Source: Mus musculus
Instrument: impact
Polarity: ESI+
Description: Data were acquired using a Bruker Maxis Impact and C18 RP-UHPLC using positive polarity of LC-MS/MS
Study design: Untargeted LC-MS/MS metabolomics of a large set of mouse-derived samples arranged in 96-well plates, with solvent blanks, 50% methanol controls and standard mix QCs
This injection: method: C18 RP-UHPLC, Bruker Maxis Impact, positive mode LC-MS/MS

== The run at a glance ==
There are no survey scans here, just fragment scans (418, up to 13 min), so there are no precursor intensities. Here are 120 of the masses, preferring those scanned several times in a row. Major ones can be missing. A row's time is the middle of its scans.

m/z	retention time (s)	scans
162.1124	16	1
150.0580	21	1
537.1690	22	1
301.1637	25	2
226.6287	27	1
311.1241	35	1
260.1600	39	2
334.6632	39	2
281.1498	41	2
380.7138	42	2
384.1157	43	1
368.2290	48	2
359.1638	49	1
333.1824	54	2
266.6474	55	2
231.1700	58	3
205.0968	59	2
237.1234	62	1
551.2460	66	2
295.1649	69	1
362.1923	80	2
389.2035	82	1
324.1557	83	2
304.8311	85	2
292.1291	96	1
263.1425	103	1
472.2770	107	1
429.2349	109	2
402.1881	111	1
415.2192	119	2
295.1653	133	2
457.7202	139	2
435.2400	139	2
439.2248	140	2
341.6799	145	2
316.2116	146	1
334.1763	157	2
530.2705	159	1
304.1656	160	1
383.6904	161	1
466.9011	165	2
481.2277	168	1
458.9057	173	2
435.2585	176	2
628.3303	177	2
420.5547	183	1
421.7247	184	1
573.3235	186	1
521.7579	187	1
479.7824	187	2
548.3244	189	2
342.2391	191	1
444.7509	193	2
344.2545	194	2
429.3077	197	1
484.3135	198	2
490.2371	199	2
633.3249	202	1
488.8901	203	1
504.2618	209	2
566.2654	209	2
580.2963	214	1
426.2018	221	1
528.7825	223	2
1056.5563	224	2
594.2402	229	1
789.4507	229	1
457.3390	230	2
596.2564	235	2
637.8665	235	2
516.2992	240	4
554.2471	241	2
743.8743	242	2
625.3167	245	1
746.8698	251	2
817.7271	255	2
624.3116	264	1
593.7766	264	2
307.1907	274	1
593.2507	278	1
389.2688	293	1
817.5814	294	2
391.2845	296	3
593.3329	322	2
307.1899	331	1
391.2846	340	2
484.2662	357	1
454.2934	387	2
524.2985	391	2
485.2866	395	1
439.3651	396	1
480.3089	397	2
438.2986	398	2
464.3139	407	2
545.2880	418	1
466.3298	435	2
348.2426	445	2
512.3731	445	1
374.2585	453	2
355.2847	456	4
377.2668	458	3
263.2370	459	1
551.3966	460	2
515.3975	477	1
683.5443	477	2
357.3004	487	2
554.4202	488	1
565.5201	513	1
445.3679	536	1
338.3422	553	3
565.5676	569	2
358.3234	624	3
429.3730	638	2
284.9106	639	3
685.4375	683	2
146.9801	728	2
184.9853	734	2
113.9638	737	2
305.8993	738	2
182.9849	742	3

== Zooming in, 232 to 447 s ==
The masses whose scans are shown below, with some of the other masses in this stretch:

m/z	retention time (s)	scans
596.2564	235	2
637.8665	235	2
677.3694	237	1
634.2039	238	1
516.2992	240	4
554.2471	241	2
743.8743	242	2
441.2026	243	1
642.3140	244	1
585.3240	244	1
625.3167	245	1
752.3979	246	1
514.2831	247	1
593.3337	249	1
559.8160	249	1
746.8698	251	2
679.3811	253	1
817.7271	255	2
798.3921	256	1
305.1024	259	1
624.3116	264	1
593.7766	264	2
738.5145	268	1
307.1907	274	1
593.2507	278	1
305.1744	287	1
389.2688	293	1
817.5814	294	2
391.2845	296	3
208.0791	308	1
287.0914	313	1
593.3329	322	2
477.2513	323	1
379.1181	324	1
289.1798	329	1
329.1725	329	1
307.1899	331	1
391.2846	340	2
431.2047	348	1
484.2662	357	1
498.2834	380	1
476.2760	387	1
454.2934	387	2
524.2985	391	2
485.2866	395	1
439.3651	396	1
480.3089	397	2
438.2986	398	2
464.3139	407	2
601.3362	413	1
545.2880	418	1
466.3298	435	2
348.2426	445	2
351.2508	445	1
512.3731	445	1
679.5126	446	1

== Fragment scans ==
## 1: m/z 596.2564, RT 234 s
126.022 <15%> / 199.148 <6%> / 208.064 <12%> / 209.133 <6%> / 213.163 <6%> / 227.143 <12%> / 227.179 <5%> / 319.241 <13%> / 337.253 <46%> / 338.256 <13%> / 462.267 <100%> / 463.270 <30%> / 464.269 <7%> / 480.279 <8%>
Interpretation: Tentatively 3-Sulfocholyltaurine, CC(CCC(=O)NCCS(=O)(=O)O)C1CCC2C3C(O)CC4CC(OS(=O)(=O)O)CCC4(C)C3CC(O)C12C or a related isomer (C26H45NO10S2, [M+H]+).
Chance of each structure for C26H45NO10S2 [M+H]+:
0.40 3-Sulfocholyltaurine, CC(CCC(=O)NCCS(=O)(=O)O)C1CCC2C3C(O)CC4CC(OS(=O)(=O)O)CCC4(C)C3CC(O)C12C
0.13 CC(CCC(=O)NCCS(=O)(=O)O)C1CCC2C3C(OS(=O)(=O)O)CC4CC(O)CCC4(C)C3CC(O)C12C
0.06 CC(CCC(=O)NCCS(=O)(=O)O)C1CCC2C3C(OS(=O)(=O)O)C(O)C4CC(O)CCC4(C)C3CCC12C
0.41 not listed
Peaks:
126.022: C2H8NO3S+
199.148: C15H19+
208.064: C7H14NO4S+
209.133: C16H17+
213.163: C16H21+
227.143: C16H19O+
227.179: C17H23+
319.241: C24H31+
337.253: C24H33O+
462.267: C22H40NO9+ (C4H6OS2 lost)

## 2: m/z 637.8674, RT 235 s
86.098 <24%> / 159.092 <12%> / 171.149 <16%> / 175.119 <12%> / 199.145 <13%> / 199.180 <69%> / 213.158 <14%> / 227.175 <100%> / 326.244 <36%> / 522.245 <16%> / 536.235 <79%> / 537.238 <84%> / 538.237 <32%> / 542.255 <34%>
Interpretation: Small ions: 171.149 C9H19N2O+, 159.092 C10H11N2+. No formula scored well. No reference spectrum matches.

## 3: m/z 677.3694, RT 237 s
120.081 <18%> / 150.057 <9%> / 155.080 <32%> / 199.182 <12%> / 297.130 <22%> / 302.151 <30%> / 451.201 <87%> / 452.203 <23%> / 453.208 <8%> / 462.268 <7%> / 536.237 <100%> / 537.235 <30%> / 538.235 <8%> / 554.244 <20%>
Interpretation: C33H53N6O7S+; most likely C33H52N6O7S as [M+H]+. No structure assigned.
Peaks:
155.080: C5H9N5O+•
451.201: C21H31N4O5S+
462.268: C26H40NO4S+
536.237: C30H36N2O5S+•
537.235: C25H37N4O7S+ (C8H16N2 lost)
538.235: C24H36N5O7S+ (C9H17N lost)
554.244: C30H38N2O6S+•

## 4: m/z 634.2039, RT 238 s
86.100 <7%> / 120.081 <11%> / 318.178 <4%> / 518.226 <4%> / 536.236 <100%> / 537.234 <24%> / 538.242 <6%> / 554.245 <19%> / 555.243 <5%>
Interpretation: Mass differences fit SO3 to 554.245. No formula scored well. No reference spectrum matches.

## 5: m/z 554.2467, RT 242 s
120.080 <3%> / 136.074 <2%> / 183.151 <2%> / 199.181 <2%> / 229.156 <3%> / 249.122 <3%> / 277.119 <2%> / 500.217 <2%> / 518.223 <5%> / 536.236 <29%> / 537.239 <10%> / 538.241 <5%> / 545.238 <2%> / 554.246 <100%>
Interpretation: Mass differences fit H2O to 536.236. No formula scored well. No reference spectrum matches.

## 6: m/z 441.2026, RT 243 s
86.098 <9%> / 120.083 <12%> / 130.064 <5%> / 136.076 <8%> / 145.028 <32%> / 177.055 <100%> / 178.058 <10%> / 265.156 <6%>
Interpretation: Likely Diferuloyl putrescine, COc1cc(C=CC(=O)NCCCCNC(=O)C=Cc2ccc(O)c(OC)c2)ccc1O (C24H28N2O6, [M+H]+).
Chance of each structure for C24H28N2O6 [M+H]+:
0.82 Diferuloyl putrescine, COc1cc(C=CC(=O)NCCCCNC(=O)C=Cc2ccc(O)c(OC)c2)ccc1O
0.18 not listed
Peaks:
136.076: C8H10NO+
145.028: C9H5O2+
177.055: C10H9O3+ feruloyl acylium
265.156: C14H21N2O3+ (piece *NCCCCNC(=O)C=Cc1ccc(O)c(OC)c1)

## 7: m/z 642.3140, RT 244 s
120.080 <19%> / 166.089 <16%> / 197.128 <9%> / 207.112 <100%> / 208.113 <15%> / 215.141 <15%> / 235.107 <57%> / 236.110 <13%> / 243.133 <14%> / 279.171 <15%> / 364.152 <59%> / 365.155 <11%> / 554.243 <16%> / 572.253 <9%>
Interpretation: C32H44N5O9+; most likely C32H43N5O9 as [M+H]+. No structure assigned.
Peaks:
207.112: C11H15N2O2+
215.141: C13H17N3+•
235.107: C12H15N2O3+
279.171: C15H23N2O3+
554.243: C31H32N5O5+
572.253: C31H34N5O6+

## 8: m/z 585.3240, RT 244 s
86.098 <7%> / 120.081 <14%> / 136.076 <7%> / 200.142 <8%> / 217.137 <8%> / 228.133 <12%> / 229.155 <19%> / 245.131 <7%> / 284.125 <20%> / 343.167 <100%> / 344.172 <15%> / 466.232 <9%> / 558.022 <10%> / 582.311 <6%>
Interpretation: Small ions: 136.076 C8H10NO+. No formula scored well. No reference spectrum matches.

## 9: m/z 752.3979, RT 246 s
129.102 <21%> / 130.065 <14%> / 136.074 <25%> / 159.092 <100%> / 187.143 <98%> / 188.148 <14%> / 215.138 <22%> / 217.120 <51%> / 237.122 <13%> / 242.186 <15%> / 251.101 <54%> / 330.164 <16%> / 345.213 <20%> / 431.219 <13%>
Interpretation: Small ions: 159.092 C10H11N2+, 130.065 C9H8N+. Often a marker: 159.092 (tryptophan immonium); isomers are possible. No formula scored well. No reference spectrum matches.

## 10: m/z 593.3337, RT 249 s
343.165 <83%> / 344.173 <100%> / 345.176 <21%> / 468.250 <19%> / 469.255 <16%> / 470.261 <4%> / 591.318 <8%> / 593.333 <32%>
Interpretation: C33H45N4O6+; most likely C33H44N4O6 as [M+H]+. No structure assigned. Likely class: Tetrapyrroles and derivatives.
Chance of each structure for C33H44N4O6 [M+H]+:
0.16 CCC1=C(C)C(Cc2[nH]c(C=C3N=C(CC4NC(=O)C(C)C4CC)C(C)=C3CCC(=O)O)c(CCC(=O)O)c2C)NC1=O (in silico)
0.84 not listed
Peaks:
343.165: C19H23N2O4+
344.173: C19H24N2O4+•
468.250: C26H34N3O5+ (C7H11NO lost)
469.255: C26H35N3O5+•
593.333: precursor

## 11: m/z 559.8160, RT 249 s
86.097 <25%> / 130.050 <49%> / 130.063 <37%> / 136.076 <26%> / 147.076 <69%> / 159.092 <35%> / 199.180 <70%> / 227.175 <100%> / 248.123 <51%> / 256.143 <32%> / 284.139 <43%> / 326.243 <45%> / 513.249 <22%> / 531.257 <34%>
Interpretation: Small ions: 159.092 C10H11N2+, 147.076 C5H11N2O3+, 136.076 C8H10NO+, 130.050 C5H8NO3+, 86.097 C5H12N+. Often a marker: 159.092 (tryptophan immonium), 136.076 (tyrosine immonium), 86.097 (leucine or isoleucine immonium); isomers are possible. No formula scored well. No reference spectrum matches.

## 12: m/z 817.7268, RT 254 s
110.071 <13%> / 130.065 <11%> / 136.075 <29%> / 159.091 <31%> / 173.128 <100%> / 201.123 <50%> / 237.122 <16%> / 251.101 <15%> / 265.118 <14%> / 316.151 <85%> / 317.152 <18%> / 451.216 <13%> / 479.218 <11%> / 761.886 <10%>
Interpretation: Small ions: 130.065 C9H8N+, 110.071 C5H8N3+. No formula scored well. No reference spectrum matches.

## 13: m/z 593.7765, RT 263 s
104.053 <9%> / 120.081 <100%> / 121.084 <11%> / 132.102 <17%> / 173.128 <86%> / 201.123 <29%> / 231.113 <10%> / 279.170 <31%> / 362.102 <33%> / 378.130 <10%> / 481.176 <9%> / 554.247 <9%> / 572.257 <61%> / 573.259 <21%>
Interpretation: No formula scored well. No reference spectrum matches.

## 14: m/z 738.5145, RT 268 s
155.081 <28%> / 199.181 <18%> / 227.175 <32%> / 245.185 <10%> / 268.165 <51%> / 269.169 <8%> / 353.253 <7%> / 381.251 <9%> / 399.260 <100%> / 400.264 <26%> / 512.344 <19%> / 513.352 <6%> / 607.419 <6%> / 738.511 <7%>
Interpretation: C37H68N7O8+; most likely C37H67N7O8 as [M+H]+. No structure assigned.
Peaks:
155.081: C7H11N2O2+
199.181: C11H23N2O+
227.175: C12H23N2O2+
245.185: C12H25N2O3+
381.251: C19H33N4O4+
399.260: C19H35N4O5+
512.344: C25H46N5O6+
513.352: C27H49N2O7+
738.511: precursor

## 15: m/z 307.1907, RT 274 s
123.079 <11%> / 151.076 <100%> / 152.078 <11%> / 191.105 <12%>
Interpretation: Tentative composition C18H27O4+. This scan alone may not settle the call.
Peaks:
151.076: C9H11O2+ (C9H16O2 lost)

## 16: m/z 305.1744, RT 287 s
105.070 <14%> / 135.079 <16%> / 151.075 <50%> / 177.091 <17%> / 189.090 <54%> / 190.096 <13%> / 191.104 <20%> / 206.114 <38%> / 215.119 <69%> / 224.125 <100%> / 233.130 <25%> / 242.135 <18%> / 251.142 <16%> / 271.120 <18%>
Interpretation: Ion formula C18H25O4+; adduct and structure open. This scan alone may not settle the call. Much of the strong signal is not assigned to this ion.

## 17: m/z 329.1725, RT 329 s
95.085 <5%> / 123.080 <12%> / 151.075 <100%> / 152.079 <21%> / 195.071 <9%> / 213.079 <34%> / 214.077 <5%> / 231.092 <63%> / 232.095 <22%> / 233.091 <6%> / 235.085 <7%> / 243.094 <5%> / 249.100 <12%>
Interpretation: Ion formula C18H26NaO4+; adduct and structure open. Another ion of the same compound would help confirm this. Much of the strong signal is not assigned to this ion.

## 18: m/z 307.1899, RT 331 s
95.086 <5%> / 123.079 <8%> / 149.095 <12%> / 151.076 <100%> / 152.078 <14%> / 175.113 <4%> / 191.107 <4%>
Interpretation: Tentatively 5'-Carboxy-gamma-chromanol, Cc1c(O)cc2c(c1C)OC(C)(CCCC(C)C(=O)O)CC2 or a related isomer (C18H26O4, [M+H]+).
Chance of each structure for C18H26O4 [M+H]+:
0.36 5'-Carboxy-gamma-chromanol, Cc1c(O)cc2c(c1C)OC(C)(CCCC(C)C(=O)O)CC2
0.03 Cc1cc(O)c(C)c2c1OC(C)(CCCC(C)C(=O)O)CC2 (in silico)
0.61 not listed
Peaks:
95.086: C7H11+
151.076: C9H11O2+ (C9H16O2 lost)
175.113: C12H15O+ (C6H12O3 lost)
191.107: C12H15O2+ (C6H12O2 lost)

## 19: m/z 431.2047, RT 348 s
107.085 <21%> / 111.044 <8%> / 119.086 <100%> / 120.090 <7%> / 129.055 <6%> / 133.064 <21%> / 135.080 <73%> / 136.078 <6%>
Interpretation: Tentative composition C24H31O7+.
Peaks:
107.085: C8H11+
111.044: C6H7O2+
119.086: C9H11+
129.055: C6H9O3+
133.064: C9H9O+
135.080: C9H11O+

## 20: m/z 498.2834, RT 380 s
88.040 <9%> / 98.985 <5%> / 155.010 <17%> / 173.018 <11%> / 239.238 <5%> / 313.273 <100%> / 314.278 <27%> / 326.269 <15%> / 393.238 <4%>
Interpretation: Probably LPS 16:0, C22H44NO9P, as [M+H]+.
Peaks:
88.040: C3H6NO2+
98.985: H4O4P+
155.010: C3H8O5P+
313.273: C19H37O3+ (C3H8NO6P lost)
326.269: C19H36NO3+ (C3H9O6P lost)

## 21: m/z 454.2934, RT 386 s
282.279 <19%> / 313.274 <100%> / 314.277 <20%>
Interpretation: LPE 16:0, C21H44NO7P, [M+H]+; lysophosphatidylethanolamine by its class-specific fragments. The spectrum gives chain length, not branching or attachment site.
Peaks:
282.279: C18H36NO+ (C3H9O6P lost)
313.274: C19H37O3+ (C2H8NO4P lost)

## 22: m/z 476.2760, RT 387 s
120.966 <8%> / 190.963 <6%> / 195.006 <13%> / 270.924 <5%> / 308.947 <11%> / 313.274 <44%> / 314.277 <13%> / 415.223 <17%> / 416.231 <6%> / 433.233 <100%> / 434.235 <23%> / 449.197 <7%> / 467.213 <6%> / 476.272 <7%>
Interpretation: Comes out with scan 21, and the two masses fit one molecule, C21H44NO7P, as [M+H]+ there and [M+Na]+ here. Probably PE O-16:0, C21H44NO7P, as [M+Na]+. Another ion of the same compound would help confirm this.
Peaks:
313.274: C19H37O3+ (C2H7NNaO4P lost)
415.223: C19H37NaO6P+ (C2H7NO lost)
433.233: C19H39NaO7P+ (C2H5N lost)
476.272: precursor

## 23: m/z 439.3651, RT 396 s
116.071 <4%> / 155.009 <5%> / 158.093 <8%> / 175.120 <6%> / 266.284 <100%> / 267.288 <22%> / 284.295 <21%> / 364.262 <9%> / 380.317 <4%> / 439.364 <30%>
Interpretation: Tentatively the lipid FA 18:1 amide of arginine (C24H46N4O3, [M+H]+).
Peaks:
116.071: C5H10NO2+
158.093: C6H12N3O2+
175.120: C6H15N4O2+
266.284: C18H36N+ (C6H11N3O3 lost)
284.295: C18H38NO+ (C6H9N3O2 lost)
380.317: C23H42NO3+ (CH5N3 lost)
439.364: precursor

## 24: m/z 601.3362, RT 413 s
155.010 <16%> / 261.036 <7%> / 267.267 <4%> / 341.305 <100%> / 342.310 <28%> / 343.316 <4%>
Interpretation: Probably LPI 18:0, C27H53O12P, as [M+H]+.
Peaks:
155.010: C3H8O5P+
261.036: C6H14O9P+
267.267: C18H35O+
341.305: C21H41O3+

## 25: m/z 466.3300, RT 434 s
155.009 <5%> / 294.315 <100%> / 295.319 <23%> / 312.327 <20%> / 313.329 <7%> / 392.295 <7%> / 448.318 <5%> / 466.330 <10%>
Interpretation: Tentative composition C23H49NO6P+. This spectrum alone may not be enough to confirm it.
Peaks:
294.315: C20H40N+ (C3H9O6P lost)
312.327: C20H42NO+ (C3H7O5P lost)
448.318: C23H47NO5P+ (H2O lost)
466.330: precursor

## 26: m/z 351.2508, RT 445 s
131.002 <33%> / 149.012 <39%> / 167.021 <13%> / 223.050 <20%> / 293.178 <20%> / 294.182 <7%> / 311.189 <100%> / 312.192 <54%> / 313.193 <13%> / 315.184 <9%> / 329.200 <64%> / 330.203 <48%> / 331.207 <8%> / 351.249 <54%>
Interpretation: Ion formula C19H36NaO4+; adduct and structure open. Another ion of the same compound would help confirm this. Much of the strong signal is not assigned to this ion.

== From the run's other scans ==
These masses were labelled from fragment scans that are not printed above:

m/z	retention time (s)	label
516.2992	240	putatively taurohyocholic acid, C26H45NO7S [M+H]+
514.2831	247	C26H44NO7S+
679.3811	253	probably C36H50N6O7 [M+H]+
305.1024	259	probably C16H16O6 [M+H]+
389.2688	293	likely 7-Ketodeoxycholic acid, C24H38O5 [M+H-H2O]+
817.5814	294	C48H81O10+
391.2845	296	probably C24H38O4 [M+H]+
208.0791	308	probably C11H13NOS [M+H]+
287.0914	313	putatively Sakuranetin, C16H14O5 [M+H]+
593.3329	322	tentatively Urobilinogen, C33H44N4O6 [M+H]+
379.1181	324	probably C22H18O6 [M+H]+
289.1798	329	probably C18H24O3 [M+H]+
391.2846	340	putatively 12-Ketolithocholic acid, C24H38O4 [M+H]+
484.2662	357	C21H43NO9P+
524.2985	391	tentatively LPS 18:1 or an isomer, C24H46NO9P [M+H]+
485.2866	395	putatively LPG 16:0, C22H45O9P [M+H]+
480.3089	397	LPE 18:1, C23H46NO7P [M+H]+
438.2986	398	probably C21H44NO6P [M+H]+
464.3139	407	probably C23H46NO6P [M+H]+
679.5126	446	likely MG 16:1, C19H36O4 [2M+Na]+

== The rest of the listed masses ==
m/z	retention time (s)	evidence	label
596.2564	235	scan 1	tentatively 3-Sulfocholyltaurine or an isomer, C26H45NO10S2 [M+H]+
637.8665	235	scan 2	no label
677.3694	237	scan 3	probably C33H52N6O7S [M+H]+
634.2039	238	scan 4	no label
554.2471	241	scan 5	no label
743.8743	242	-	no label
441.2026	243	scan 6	likely Diferuloyl putrescine, C24H28N2O6 [M+H]+
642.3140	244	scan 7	probably C32H43N5O9 [M+H]+
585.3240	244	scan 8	no label
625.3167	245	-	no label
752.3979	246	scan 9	no label
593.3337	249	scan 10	probably C33H44N4O6 [M+H]+
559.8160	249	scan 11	no label
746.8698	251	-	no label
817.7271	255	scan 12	no label
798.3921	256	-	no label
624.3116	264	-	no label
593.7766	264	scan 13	no label
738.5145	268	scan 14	probably C37H67N7O8 [M+H]+
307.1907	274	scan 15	tentatively C18H27O4+
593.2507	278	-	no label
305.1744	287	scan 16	probably C18H25O4+ (the spectrum may be mixed)
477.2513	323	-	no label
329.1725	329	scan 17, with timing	probably [M+Na]+ of the molecule that gives 307.1899 (tentatively 5'-Carboxy-gamma-chromanol or an isomer)
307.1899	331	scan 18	tentatively 5'-Carboxy-gamma-chromanol or an isomer, C18H26O4 [M+H]+
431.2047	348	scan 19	tentatively C24H31O7+
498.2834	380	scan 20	likely LPS 16:0, C22H44NO9P [M+H]+
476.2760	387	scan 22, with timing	probably [M+Na]+ of the molecule that gives 454.2934 (LPE 16:0)
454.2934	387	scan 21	LPE 16:0, C21H44NO7P [M+H]+
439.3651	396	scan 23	tentatively FA 18:1 amide of arginine, C24H46N4O3 [M+H]+
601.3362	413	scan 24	likely LPI 18:0, C27H53O12P [M+H]+
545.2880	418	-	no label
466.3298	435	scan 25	tentatively C23H49NO6P+
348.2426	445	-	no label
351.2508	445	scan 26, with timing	probably [M+Na]+ of the molecule that gives 679.5126 (likely MG 16:1)
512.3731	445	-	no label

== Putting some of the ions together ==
- At 331 s, 2 masses probably come from one molecule, tentatively 5'-Carboxy-gamma-chromanol or an isomer (C18H26O4): 307.1899 [M+H]+ and 329.1725 [M+Na]+.
- At 387 s, 2 masses probably come from one molecule, LPE 16:0 (C21H44NO7P): 454.2934 [M+H]+ and 476.2760 [M+Na]+.
- At 446 s, 2 masses probably come from one molecule, likely MG 16:1 (C19H36O4): 679.5126 [2M+Na]+ and 351.2508 [M+Na]+.